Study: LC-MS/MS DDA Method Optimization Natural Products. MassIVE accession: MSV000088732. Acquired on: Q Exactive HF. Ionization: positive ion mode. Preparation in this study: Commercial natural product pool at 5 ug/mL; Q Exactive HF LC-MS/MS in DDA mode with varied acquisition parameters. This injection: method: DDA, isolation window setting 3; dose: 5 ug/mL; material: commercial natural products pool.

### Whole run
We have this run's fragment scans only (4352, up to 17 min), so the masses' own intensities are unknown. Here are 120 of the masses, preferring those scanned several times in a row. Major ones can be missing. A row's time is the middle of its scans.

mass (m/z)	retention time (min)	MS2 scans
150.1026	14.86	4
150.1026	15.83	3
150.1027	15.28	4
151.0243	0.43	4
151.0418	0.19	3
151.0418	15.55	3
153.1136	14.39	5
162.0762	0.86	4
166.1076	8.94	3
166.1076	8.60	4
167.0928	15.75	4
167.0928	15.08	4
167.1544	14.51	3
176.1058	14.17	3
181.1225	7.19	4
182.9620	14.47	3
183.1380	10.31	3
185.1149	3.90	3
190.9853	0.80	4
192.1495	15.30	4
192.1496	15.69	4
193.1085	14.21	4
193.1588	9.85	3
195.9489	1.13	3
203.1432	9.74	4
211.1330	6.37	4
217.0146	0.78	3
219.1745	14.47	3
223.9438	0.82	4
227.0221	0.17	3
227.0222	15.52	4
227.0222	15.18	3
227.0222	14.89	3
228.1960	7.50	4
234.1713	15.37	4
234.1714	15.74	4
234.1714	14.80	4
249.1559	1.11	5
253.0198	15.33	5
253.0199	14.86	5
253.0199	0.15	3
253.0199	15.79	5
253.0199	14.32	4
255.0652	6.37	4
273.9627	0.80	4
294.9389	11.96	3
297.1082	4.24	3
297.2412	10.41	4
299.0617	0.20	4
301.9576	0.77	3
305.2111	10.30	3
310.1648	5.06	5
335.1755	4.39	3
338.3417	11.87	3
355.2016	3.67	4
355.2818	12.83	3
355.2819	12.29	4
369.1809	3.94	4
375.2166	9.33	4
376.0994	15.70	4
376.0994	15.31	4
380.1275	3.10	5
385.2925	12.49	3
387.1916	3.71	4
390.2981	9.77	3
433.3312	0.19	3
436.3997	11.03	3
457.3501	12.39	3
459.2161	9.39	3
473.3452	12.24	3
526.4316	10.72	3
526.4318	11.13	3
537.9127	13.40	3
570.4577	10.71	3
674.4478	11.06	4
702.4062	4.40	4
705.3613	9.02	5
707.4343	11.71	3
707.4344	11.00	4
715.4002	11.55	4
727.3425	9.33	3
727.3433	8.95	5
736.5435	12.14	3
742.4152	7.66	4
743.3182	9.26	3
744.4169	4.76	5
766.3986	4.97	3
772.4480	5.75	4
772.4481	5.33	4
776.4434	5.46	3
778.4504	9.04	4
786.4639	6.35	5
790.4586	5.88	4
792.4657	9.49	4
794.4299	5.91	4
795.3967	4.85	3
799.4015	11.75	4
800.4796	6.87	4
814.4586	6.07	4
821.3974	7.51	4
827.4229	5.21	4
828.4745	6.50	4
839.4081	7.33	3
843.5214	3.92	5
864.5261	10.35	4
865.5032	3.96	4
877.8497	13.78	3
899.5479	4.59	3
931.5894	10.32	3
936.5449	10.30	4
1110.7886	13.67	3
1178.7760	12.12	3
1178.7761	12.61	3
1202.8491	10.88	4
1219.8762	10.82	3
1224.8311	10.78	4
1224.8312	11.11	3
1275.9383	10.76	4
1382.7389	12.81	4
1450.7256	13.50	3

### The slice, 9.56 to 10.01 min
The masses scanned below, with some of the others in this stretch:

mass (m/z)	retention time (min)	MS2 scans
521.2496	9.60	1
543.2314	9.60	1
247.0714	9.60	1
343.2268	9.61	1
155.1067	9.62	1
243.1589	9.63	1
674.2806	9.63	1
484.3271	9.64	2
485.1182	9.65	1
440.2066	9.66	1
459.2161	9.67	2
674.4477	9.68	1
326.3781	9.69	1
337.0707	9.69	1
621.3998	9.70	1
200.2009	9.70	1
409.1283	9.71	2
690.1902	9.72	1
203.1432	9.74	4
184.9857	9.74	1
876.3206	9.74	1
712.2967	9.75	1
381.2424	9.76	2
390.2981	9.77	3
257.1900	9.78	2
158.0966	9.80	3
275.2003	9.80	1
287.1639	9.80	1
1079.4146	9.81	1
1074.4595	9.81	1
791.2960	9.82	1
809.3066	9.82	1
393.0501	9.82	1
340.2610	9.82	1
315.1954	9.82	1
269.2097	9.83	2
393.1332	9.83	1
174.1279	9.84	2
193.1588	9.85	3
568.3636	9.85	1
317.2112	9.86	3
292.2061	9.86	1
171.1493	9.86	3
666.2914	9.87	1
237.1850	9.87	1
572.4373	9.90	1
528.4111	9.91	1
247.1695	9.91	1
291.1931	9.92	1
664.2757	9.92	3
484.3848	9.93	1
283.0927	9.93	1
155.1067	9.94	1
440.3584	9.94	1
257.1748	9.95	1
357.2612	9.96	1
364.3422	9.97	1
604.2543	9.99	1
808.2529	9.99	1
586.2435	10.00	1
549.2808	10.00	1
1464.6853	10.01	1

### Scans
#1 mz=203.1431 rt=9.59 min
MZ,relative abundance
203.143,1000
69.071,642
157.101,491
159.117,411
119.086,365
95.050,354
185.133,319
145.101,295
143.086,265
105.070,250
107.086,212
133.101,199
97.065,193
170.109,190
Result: The ion is C14H19O+.
Peak assignments:
69.071 C5H9+
95.050 C6H7O+
97.065 C6H9O+
105.070 C8H9+
107.086 C8H11+
119.086 C9H11+
133.101 C10H13+
143.086 C11H11+
145.101 C11H13+
157.101 C12H13+
159.117 C12H15+
170.109 C13H14+•
185.133 C14H17+
203.143 C14H19O+ precursor

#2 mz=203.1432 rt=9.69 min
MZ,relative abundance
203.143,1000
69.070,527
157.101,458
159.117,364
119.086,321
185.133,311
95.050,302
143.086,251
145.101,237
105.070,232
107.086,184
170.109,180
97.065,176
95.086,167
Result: The ion is C14H19O+.
Peak assignments:
69.070 C5H9+
95.050 C6H7O+
95.086 C7H11+
97.065 C6H9O+
105.070 C8H9+
107.086 C8H11+
119.086 C9H11+
143.086 C11H11+
145.101 C11H13+
157.101 C12H13+
159.117 C12H15+
170.109 C13H14+•
185.133 C14H17+
203.143 C14H19O+ precursor

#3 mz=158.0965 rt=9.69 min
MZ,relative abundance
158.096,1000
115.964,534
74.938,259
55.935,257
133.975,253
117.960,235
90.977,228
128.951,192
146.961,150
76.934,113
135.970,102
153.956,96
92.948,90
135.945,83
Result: Unknown.

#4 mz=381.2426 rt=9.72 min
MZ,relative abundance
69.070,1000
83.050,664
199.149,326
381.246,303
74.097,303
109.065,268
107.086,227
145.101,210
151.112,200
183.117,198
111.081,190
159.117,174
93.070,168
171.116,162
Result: The ion is C25H33O3+.
Peak assignments:
69.070 C5H9+
83.050 C5H7O+
93.070 C7H9+
107.086 C8H11+
109.065 C7H9O+
111.081 C7H11O+
145.101 C11H13+
151.112 C10H15O+
159.117 C12H15+
171.116 C13H15+
183.117 C14H15+
199.149 C15H19+
381.246 C25H33O3+ precursor

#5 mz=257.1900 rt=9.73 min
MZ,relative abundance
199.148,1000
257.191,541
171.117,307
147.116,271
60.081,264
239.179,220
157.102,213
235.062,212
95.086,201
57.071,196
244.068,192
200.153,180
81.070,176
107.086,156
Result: The ion is C18H25O+.
Peak assignments:
57.071 C4H9+
81.070 C6H9+
95.086 C7H11+
107.086 C8H11+
147.116 C11H15+
157.102 C12H13+
171.117 C13H15+
199.148 C15H19+
239.179 C18H23+
257.191 C18H25O+ precursor
Possible structures (probability):
CC(=O)C=CC=C(C)C=CC1=C(C)C=CCC1(C)C as [M+H]+ (in silico), p=0.07
CC(=O)C=CC1c2c(C)c(C)cc(C)c2CC1(C)C as [M+H]+, p=0.04
Apo-13-zeaxanthinone, CC(=O)C=CC=C(C)C=CC1=C(C)CC(O)CC1(C)C as [M+H-H2O]+, p=0.04
something else, p=0.85

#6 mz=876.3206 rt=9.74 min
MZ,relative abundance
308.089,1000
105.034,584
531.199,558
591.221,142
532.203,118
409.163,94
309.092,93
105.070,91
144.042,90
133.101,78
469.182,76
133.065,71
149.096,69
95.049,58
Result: Tentative: Paclitaxel (C47H51NO14, [M+Na]+), CC(=O)OC1C(=O)C2(C)C(O)CC3OCC3(OC(C)=O)C2C(OC(=O)c2ccccc2)C2(O)CC(OC(=O)C(O)C(NC(=O)c3ccccc3)c3ccccc3)C(C)=C1C2(C)C, or a close isomer. Ambiguous: Taxol (CC(=O)OC1=C2C(C)C(OC(=O)C(O)C(NC(=O)c3ccccc3)c3ccccc3)CC(O)(C(OC(=O)c3ccccc3)C3C4(OC(C)=O)COC4CC(O)C3(C)C1=O)C2(C)C) fits too. Compound class: Lipids and lipid-like molecules > Prenol lipids.
Peak assignments:
95.049 C6H7O+
105.034 C7H5O+
105.070 C8H9+
133.065 C9H9O+
133.101 C10H13+
308.089 C16H15NNaO4+
409.163 C22H26NaO6+
531.199 C29H32NaO8+
591.221 C31H36NaO10+

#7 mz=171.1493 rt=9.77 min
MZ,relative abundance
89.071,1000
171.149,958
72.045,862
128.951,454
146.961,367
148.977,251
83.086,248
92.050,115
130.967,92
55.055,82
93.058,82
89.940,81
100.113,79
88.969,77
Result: Ion C9H19N2O+, likely [M+H]+ of C9H18N2O; structure open.
Peak assignments:
55.055 C4H7+
72.045 C3H6NO+
83.086 C6H11+
89.071 C3H9N2O+
92.050 C6H6N+
100.113 C6H14N+
171.149 C9H19N2O+ precursor

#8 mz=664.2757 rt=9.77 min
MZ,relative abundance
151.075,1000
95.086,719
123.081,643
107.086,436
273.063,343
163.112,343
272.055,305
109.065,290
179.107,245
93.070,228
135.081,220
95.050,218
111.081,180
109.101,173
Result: The ion is C36H42NO11+.
Peak assignments:
93.070 C7H9+
95.050 C6H7O+
95.086 C7H11+
107.086 C8H11+
109.065 C7H9O+
109.101 C8H13+
111.081 C7H11O+
123.081 C8H11O+
135.081 C9H11O+
151.075 C9H11O2+
163.112 C11H15O+
179.107 C11H15O2+
272.055 C14H10NO5+
273.063 C14H11NO5+•

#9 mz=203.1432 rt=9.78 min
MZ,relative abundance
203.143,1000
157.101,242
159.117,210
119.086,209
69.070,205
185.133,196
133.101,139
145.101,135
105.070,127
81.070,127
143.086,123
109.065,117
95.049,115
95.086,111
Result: The ion is C14H19O+.
Peak assignments:
69.070 C5H9+
81.070 C6H9+
95.049 C6H7O+
95.086 C7H11+
105.070 C8H9+
109.065 C7H9O+
119.086 C9H11+
133.101 C10H13+
143.086 C11H11+
145.101 C11H13+
157.101 C12H13+
159.117 C12H15+
185.133 C14H17+
203.143 C14H19O+ precursor

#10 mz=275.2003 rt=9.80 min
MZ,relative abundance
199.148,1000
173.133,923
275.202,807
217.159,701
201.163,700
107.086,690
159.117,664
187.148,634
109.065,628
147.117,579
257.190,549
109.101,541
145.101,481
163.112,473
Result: The ion is C18H27O2+.
Peak assignments:
107.086 C8H11+
109.065 C7H9O+
109.101 C8H13+
145.101 C11H13+
147.117 C11H15+
159.117 C12H15+
163.112 C11H15O+
173.133 C13H17+
187.148 C14H19+
199.148 C15H19+
201.163 C15H21+
217.159 C15H21O+
257.190 C18H25O+
275.202 C18H27O2+ precursor

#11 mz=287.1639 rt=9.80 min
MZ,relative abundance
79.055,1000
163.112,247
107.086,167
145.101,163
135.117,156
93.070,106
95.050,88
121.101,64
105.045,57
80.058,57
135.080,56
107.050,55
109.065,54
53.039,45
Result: Ion formula probably C18H23O3+. The call may need more than this one scan.
Peak assignments:
53.039 C4H5+
79.055 C6H7+
93.070 C7H9+
95.050 C6H7O+
107.050 C7H7O+
107.086 C8H11+
109.065 C7H9O+
121.101 C9H13+
135.080 C9H11O+
135.117 C10H15+
145.101 C11H13+
163.112 C11H15O+

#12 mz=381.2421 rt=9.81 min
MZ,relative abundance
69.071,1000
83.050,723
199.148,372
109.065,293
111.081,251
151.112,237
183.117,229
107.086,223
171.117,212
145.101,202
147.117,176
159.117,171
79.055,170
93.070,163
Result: The ion is C25H33O3+.
Peak assignments:
69.071 C5H9+
79.055 C6H7+
83.050 C5H7O+
93.070 C7H9+
107.086 C8H11+
109.065 C7H9O+
111.081 C7H11O+
145.101 C11H13+
147.117 C11H15+
151.112 C10H15O+
159.117 C12H15+
171.117 C13H15+
183.117 C14H15+
199.148 C15H19+

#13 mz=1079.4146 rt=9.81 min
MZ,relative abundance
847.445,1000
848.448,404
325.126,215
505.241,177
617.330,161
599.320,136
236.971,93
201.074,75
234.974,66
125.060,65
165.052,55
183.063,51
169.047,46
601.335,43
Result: Fidaxomicin, C52H74Cl2O18, [M+Na]+, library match (level 2). SMILES CCc1c(Cl)c(O)c(Cl)c(O)c1C(=O)OC1C(C)OC(OCC2=CC=CCC(O)C(C)=CC(CC)C(OC3OC(C)(C)C(OC(=O)C(C)C)C(O)C3O)C(C)=CC(C)=CCC(C(C)O)OC2=O)C(OC)C1O No standard was run, so an isomer is possible.
Peak assignments:
125.060 C7H9O2+
165.052 C7H10NaO3+
169.047 C6H10NaO4+
183.063 C7H12NaO4+
201.074 C7H14NaO5+
325.126 C14H22NaO7+

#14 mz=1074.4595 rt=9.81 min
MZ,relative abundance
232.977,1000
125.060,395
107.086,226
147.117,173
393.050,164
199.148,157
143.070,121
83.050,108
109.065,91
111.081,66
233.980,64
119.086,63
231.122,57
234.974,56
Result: Comes out with scan 13, and together they fit one molecule, C52H74Cl2O18, as [M+Na]+ there and [M+NH4]+ here. Fidaxomicin, C52H74Cl2O18, [M+NH4]+, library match (level 2). SMILES CC1(C)OC(OC2C(C)=CC(C)=CCC(C(C)O)OC(=O)C(COC3OC(C)C(OC(=O)c4c(O)c(Cl)c(O)c(Cl)c4CC)C(O)C3OC)=CC=CCC(O)C(C)=CC2CC)C(O)C(O)C1OC(=O)C(C)C Isomers are not excluded.
Peak assignments:
83.050 C5H7O+
107.086 C8H11+
109.065 C7H9O+
111.081 C7H11O+
119.086 C9H11+
125.060 C7H9O2+
143.070 C7H11O3+
147.117 C11H15+
199.148 C15H19+
231.122 C11H19O5+
232.977 C9H7Cl2O3+
393.050 C16H19Cl2O7+

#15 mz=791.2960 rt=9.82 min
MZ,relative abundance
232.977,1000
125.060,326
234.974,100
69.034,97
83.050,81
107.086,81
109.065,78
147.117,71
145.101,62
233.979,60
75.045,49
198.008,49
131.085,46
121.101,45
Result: Ion formula probably C41H53Cl2O11+. Another ion of the same compound would help confirm this.
Peak assignments:
69.034 C4H5O+
75.045 C3H7O2+
83.050 C5H7O+
107.086 C8H11+
109.065 C7H9O+
121.101 C9H13+
125.060 C7H9O2+
131.085 C10H11+
145.101 C11H13+
147.117 C11H15+
232.977 C9H7Cl2O3+

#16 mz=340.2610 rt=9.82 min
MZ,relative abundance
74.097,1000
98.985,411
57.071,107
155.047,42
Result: Small ions: 74.097 C4H12N+. Tentative formulas, best first: C21H35NNaO+, score 0.10.

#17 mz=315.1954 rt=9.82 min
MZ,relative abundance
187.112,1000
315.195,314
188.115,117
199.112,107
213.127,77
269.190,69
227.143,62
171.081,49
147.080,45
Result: Neutral formula C20H26O3 ([M+H]+); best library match 1,4a-dimethyl-9-oxo-7-propan-2-yl-3,4,10,10a-tetrahydro-2H-phenanthrene-1-carboxylic acid, SMILES CC(C)c1ccc2c(c1)C(=O)CC1C(C)(C(=O)O)CCCC21C.
Peak assignments:
147.080 C10H11O+
171.081 C12H11O+
187.112 C13H15O+
199.112 C14H15O+
213.127 C15H17O+
227.143 C16H19O+
269.190 C19H25O+
315.195 C20H27O3+ precursor

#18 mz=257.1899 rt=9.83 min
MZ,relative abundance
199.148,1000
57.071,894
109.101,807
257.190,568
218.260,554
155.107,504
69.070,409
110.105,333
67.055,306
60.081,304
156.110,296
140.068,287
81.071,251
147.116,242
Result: The ion is C18H25O+.
Peak assignments:
57.071 C4H9+
67.055 C5H7+
69.070 C5H9+
81.071 C6H9+
109.101 C8H13+
147.116 C11H15+
199.148 C15H19+
257.190 C18H25O+ precursor
Possible structures (probability):
CC(=O)C=CC=C(C)C=CC1C(C)=CC(O)CC1(C)C as [M+H-H2O]+, p=0.14
Apo-13-zeaxanthinone, CC(=O)C=CC=C(C)C=CC1=C(C)CC(O)CC1(C)C as [M+H-H2O]+, p=0.11
C#CC12CCCC=C1C1(C)CCC(=O)C(C)C1CC2 as [M+H]+, p=0.06
something else, p=0.69

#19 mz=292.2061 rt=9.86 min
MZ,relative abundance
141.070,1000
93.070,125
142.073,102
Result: The ion is C21H26N+. Likely class: Naphthalenes.
Peak assignments:
93.070 C7H9+
141.070 C11H9+

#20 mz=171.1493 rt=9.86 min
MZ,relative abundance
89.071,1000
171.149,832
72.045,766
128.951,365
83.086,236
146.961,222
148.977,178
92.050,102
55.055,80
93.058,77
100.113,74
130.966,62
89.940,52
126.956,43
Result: Ion C9H19N2O+, likely [M+H]+ of C9H18N2O; structure open.
Peak assignments:
55.055 C4H7+
72.045 C3H6NO+
83.086 C6H11+
89.071 C3H9N2O+
92.050 C6H6N+
100.113 C6H14N+
171.149 C9H19N2O+ precursor
Possible structures for C9H18N2O [M+H]+ (probability):
3-Cyclohexyl-1,1-dimethylurea, CN(C)C(=O)NC1CCCCC1, p=0.28
something else, p=0.72

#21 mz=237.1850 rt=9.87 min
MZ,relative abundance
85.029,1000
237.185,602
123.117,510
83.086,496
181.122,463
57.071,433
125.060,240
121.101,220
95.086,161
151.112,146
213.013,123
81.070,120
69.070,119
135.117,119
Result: The ion is C15H25O2+.
Peak assignments:
57.071 C4H9+
69.070 C5H9+
81.070 C6H9+
83.086 C6H11+
85.029 C4H5O2+
95.086 C7H11+
121.101 C9H13+
123.117 C9H15+
125.060 C7H9O2+
135.117 C10H15+
151.112 C10H15O+
181.122 C11H17O2+
237.185 C15H25O2+ precursor

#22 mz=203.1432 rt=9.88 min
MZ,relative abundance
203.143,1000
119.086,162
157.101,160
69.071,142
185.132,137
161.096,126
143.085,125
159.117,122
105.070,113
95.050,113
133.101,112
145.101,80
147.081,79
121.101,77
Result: The ion is C14H19O+.
Peak assignments:
69.071 C5H9+
95.050 C6H7O+
105.070 C8H9+
119.086 C9H11+
121.101 C9H13+
133.101 C10H13+
145.101 C11H13+
147.081 C10H11O+
157.101 C12H13+
159.117 C12H15+
161.096 C11H13O+
203.143 C14H19O+ precursor

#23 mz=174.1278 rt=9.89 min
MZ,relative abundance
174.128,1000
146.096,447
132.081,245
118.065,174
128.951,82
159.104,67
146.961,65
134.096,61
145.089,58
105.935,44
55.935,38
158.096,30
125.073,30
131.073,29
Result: The ion is C12H16N+.
Peak assignments:
118.065 C8H8N+
132.081 C9H10N+
134.096 C9H12N+
145.089 C10H11N+•
146.096 C10H12N+
158.096 C11H12N+
159.104 C11H13N+•
174.128 C12H16N+ precursor

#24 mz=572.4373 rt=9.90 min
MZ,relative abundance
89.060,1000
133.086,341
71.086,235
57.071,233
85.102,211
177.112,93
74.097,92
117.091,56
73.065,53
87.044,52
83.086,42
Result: The ion is C28H62NO10+.
Peak assignments:
57.071 C4H9+
71.086 C5H11+
73.065 C4H9O+
83.086 C6H11+
85.102 C6H13+
87.044 C4H7O2+
89.060 C4H9O2+
117.091 C6H13O2+
133.086 C6H13O3+
177.112 C8H17O4+

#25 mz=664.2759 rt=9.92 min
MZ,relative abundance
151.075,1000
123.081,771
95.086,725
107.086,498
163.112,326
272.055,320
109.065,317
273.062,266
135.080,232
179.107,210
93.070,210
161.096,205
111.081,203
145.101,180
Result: The ion is C36H42NO11+.
Peak assignments:
93.070 C7H9+
95.086 C7H11+
107.086 C8H11+
109.065 C7H9O+
111.081 C7H11O+
123.081 C8H11O+
135.080 C9H11O+
145.101 C11H13+
151.075 C9H11O2+
161.096 C11H13O+
163.112 C11H15O+
179.107 C11H15O2+
272.055 C14H10NO5+

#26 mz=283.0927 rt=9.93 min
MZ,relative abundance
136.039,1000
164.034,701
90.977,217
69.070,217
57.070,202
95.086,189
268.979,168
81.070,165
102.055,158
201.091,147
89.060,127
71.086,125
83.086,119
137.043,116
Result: Ion C12H15N2O6+, likely [M+H]+ of C12H14N2O6; structure open.
Peak assignments:
57.070 C4H9+
69.070 C5H9+
71.086 C5H11+
81.070 C6H9+
83.086 C6H11+
89.060 C4H9O2+
95.086 C7H11+
102.055 C4H8NO2+
136.039 C7H6NO2+
164.034 C8H6NO3+
Possible structures for C12H14N2O6 [M+H]+ (probability):
N-(3-formamido-2-hydroxybenzoyl)-l-threonine, CC(O)C(NC(=O)c1cccc(NC=O)c1O)C(=O)O, p=0.53
CC(OC(=O)c1cccc(NC=O)c1O)C(N)C(=O)O (in silico), p=0.04
COC(=O)C(CO)NC(=O)c1cccc(NC=O)c1O, p=0.04
something else, p=0.39

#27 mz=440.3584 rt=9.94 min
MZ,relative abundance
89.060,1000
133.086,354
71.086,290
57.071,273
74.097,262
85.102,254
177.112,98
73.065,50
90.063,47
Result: The ion is C22H50NO7+. Likely class: Organooxygen compounds.
Peak assignments:
57.071 C4H9+
71.086 C5H11+
73.065 C4H9O+
85.102 C6H13+
89.060 C4H9O2+
133.086 C6H13O3+
177.112 C8H17O4+

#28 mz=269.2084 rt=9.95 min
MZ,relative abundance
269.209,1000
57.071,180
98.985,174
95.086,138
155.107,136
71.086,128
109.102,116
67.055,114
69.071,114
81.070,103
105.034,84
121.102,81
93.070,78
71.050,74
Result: Small ions: 71.086 C5H11+.

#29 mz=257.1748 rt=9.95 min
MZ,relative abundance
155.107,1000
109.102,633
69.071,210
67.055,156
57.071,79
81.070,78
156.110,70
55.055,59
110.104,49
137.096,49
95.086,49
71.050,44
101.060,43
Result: Ion C14H25O4+, likely [M+H]+ of C14H24O4; structure open.
Peak assignments:
55.055 C4H7+
57.071 C4H9+
67.055 C5H7+
69.071 C5H9+
71.050 C4H7O+
81.070 C6H9+
95.086 C7H11+
101.060 C5H9O2+
109.102 C8H13+
137.096 C9H13O+
155.107 C9H15O2+

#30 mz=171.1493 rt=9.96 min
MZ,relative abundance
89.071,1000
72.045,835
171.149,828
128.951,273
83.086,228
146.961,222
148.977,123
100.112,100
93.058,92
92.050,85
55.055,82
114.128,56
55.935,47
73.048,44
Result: Ion C9H19N2O+, likely [M+H]+ of C9H18N2O; structure open.
Peak assignments:
55.055 C4H7+
72.045 C3H6NO+
83.086 C6H11+
89.071 C3H9N2O+
92.050 C6H6N+
100.112 C6H14N+
114.128 C7H16N+
171.149 C9H19N2O+ precursor
Possible structures for C9H18N2O [M+H]+ (probability):
3-Cyclohexyl-1,1-dimethylurea, CN(C)C(=O)NC1CCCCC1, p=0.28
something else, p=0.72

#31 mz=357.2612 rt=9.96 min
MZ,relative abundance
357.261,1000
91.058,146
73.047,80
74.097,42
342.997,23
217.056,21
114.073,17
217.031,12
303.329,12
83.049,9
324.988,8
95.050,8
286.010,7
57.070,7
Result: The ion is C18H38NaO5+. Another ion of the same compound would help confirm this.

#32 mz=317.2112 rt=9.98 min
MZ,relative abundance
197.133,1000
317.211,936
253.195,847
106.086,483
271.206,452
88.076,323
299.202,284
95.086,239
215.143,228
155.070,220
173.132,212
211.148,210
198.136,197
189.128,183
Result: Ion C20H29O3+, likely [M+H]+ of C20H28O3; structure open.
Peak assignments:
95.086 C7H11+
155.070 C8H11O3+
173.132 C13H17+
189.128 C13H17O+
197.133 C15H17+
211.148 C16H19+
215.143 C15H19O+
253.195 C19H25+
271.206 C19H27O+
299.202 C20H27O2+
317.211 C20H29O3+ precursor

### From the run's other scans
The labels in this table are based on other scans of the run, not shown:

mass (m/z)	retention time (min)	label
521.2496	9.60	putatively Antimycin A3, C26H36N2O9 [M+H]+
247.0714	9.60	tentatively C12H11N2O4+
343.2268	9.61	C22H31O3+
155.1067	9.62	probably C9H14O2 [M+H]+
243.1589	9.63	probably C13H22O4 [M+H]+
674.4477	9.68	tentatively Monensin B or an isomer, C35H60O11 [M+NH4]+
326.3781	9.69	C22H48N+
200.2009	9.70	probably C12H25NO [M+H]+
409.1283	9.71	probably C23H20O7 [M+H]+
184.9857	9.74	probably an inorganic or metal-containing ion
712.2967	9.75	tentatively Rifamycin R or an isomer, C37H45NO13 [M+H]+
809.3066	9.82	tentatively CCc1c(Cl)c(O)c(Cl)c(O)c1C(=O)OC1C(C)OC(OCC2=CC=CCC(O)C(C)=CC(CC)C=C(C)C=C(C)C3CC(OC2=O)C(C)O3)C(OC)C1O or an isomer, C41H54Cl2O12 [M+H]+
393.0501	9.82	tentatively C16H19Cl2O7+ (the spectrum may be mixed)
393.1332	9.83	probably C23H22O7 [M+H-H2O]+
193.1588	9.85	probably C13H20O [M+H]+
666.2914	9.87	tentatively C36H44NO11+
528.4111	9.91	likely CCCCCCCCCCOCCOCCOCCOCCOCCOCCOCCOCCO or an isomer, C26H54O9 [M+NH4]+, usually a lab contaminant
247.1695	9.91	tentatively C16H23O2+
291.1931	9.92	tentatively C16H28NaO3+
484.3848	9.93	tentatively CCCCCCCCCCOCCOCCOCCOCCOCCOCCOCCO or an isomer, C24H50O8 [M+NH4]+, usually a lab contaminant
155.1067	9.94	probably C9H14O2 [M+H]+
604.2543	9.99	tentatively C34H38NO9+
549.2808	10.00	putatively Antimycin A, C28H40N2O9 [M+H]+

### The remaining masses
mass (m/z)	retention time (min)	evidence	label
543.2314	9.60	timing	probably [M+Na]+ of the molecule that gives 521.2496 (putatively Antimycin A3)
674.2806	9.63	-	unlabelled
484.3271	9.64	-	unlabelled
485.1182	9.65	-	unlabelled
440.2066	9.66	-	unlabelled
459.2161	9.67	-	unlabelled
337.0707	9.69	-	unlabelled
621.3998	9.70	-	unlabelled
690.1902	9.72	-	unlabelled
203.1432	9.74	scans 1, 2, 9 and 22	C14H19O+
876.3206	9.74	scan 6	tentatively Paclitaxel or an isomer, C47H51NO14 [M+Na]+
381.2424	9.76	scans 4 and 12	C25H33O3+
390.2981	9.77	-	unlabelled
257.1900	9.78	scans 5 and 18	C18H25O+
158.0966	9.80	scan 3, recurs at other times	unlabelled (perhaps background, or a peak's tail)
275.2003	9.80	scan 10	C18H27O2+
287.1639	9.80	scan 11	tentatively C18H23O3+
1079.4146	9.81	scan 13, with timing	probably [M+Na]+ of the molecule that gives 1074.4595 (putatively Fidaxomicin or an isomer)
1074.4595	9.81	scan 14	putatively Fidaxomicin or an isomer, C52H74Cl2O18 [M+NH4]+
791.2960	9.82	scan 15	tentatively C41H53Cl2O11+
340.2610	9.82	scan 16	unlabelled
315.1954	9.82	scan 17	putatively 1,4a-dimethyl-9-oxo-7-propan-2-yl-3,4,10,10a-tetrahydro-2H-phenanthrene-1-carboxylic acid, C20H26O3 [M+H]+
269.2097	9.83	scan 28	unlabelled
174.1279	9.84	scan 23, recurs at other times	C12H16N+ (perhaps background, or a peak's tail)
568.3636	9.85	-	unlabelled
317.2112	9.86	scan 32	probably C20H28O3 [M+H]+
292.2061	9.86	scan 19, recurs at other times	C21H26N+ (perhaps background, or a peak's tail)
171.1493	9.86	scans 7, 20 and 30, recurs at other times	probably C9H18N2O [M+H]+ (perhaps background, or a peak's tail)
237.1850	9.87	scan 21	C15H25O2+
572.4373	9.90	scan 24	C28H62NO10+
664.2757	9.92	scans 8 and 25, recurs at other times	C36H42NO11+ (perhaps background, or a peak's tail)
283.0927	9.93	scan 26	probably C12H14N2O6 [M+H]+
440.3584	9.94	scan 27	C22H50NO7+
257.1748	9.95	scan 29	probably C14H24O4 [M+H]+
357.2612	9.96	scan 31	probably C18H38NaO5+
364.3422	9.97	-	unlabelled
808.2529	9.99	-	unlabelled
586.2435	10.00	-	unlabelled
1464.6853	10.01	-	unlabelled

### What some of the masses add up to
- At 9.60 min, 2 masses probably come from one molecule, putatively Antimycin A3 (C26H36N2O9): 521.2496 [M+H]+ and 543.2314 [M+Na]+.
- At 9.81 min, 2 masses probably come from one molecule, putatively Fidaxomicin or an isomer (C52H74Cl2O18): 1074.4595 [M+NH4]+ and 1079.4146 [M+Na]+.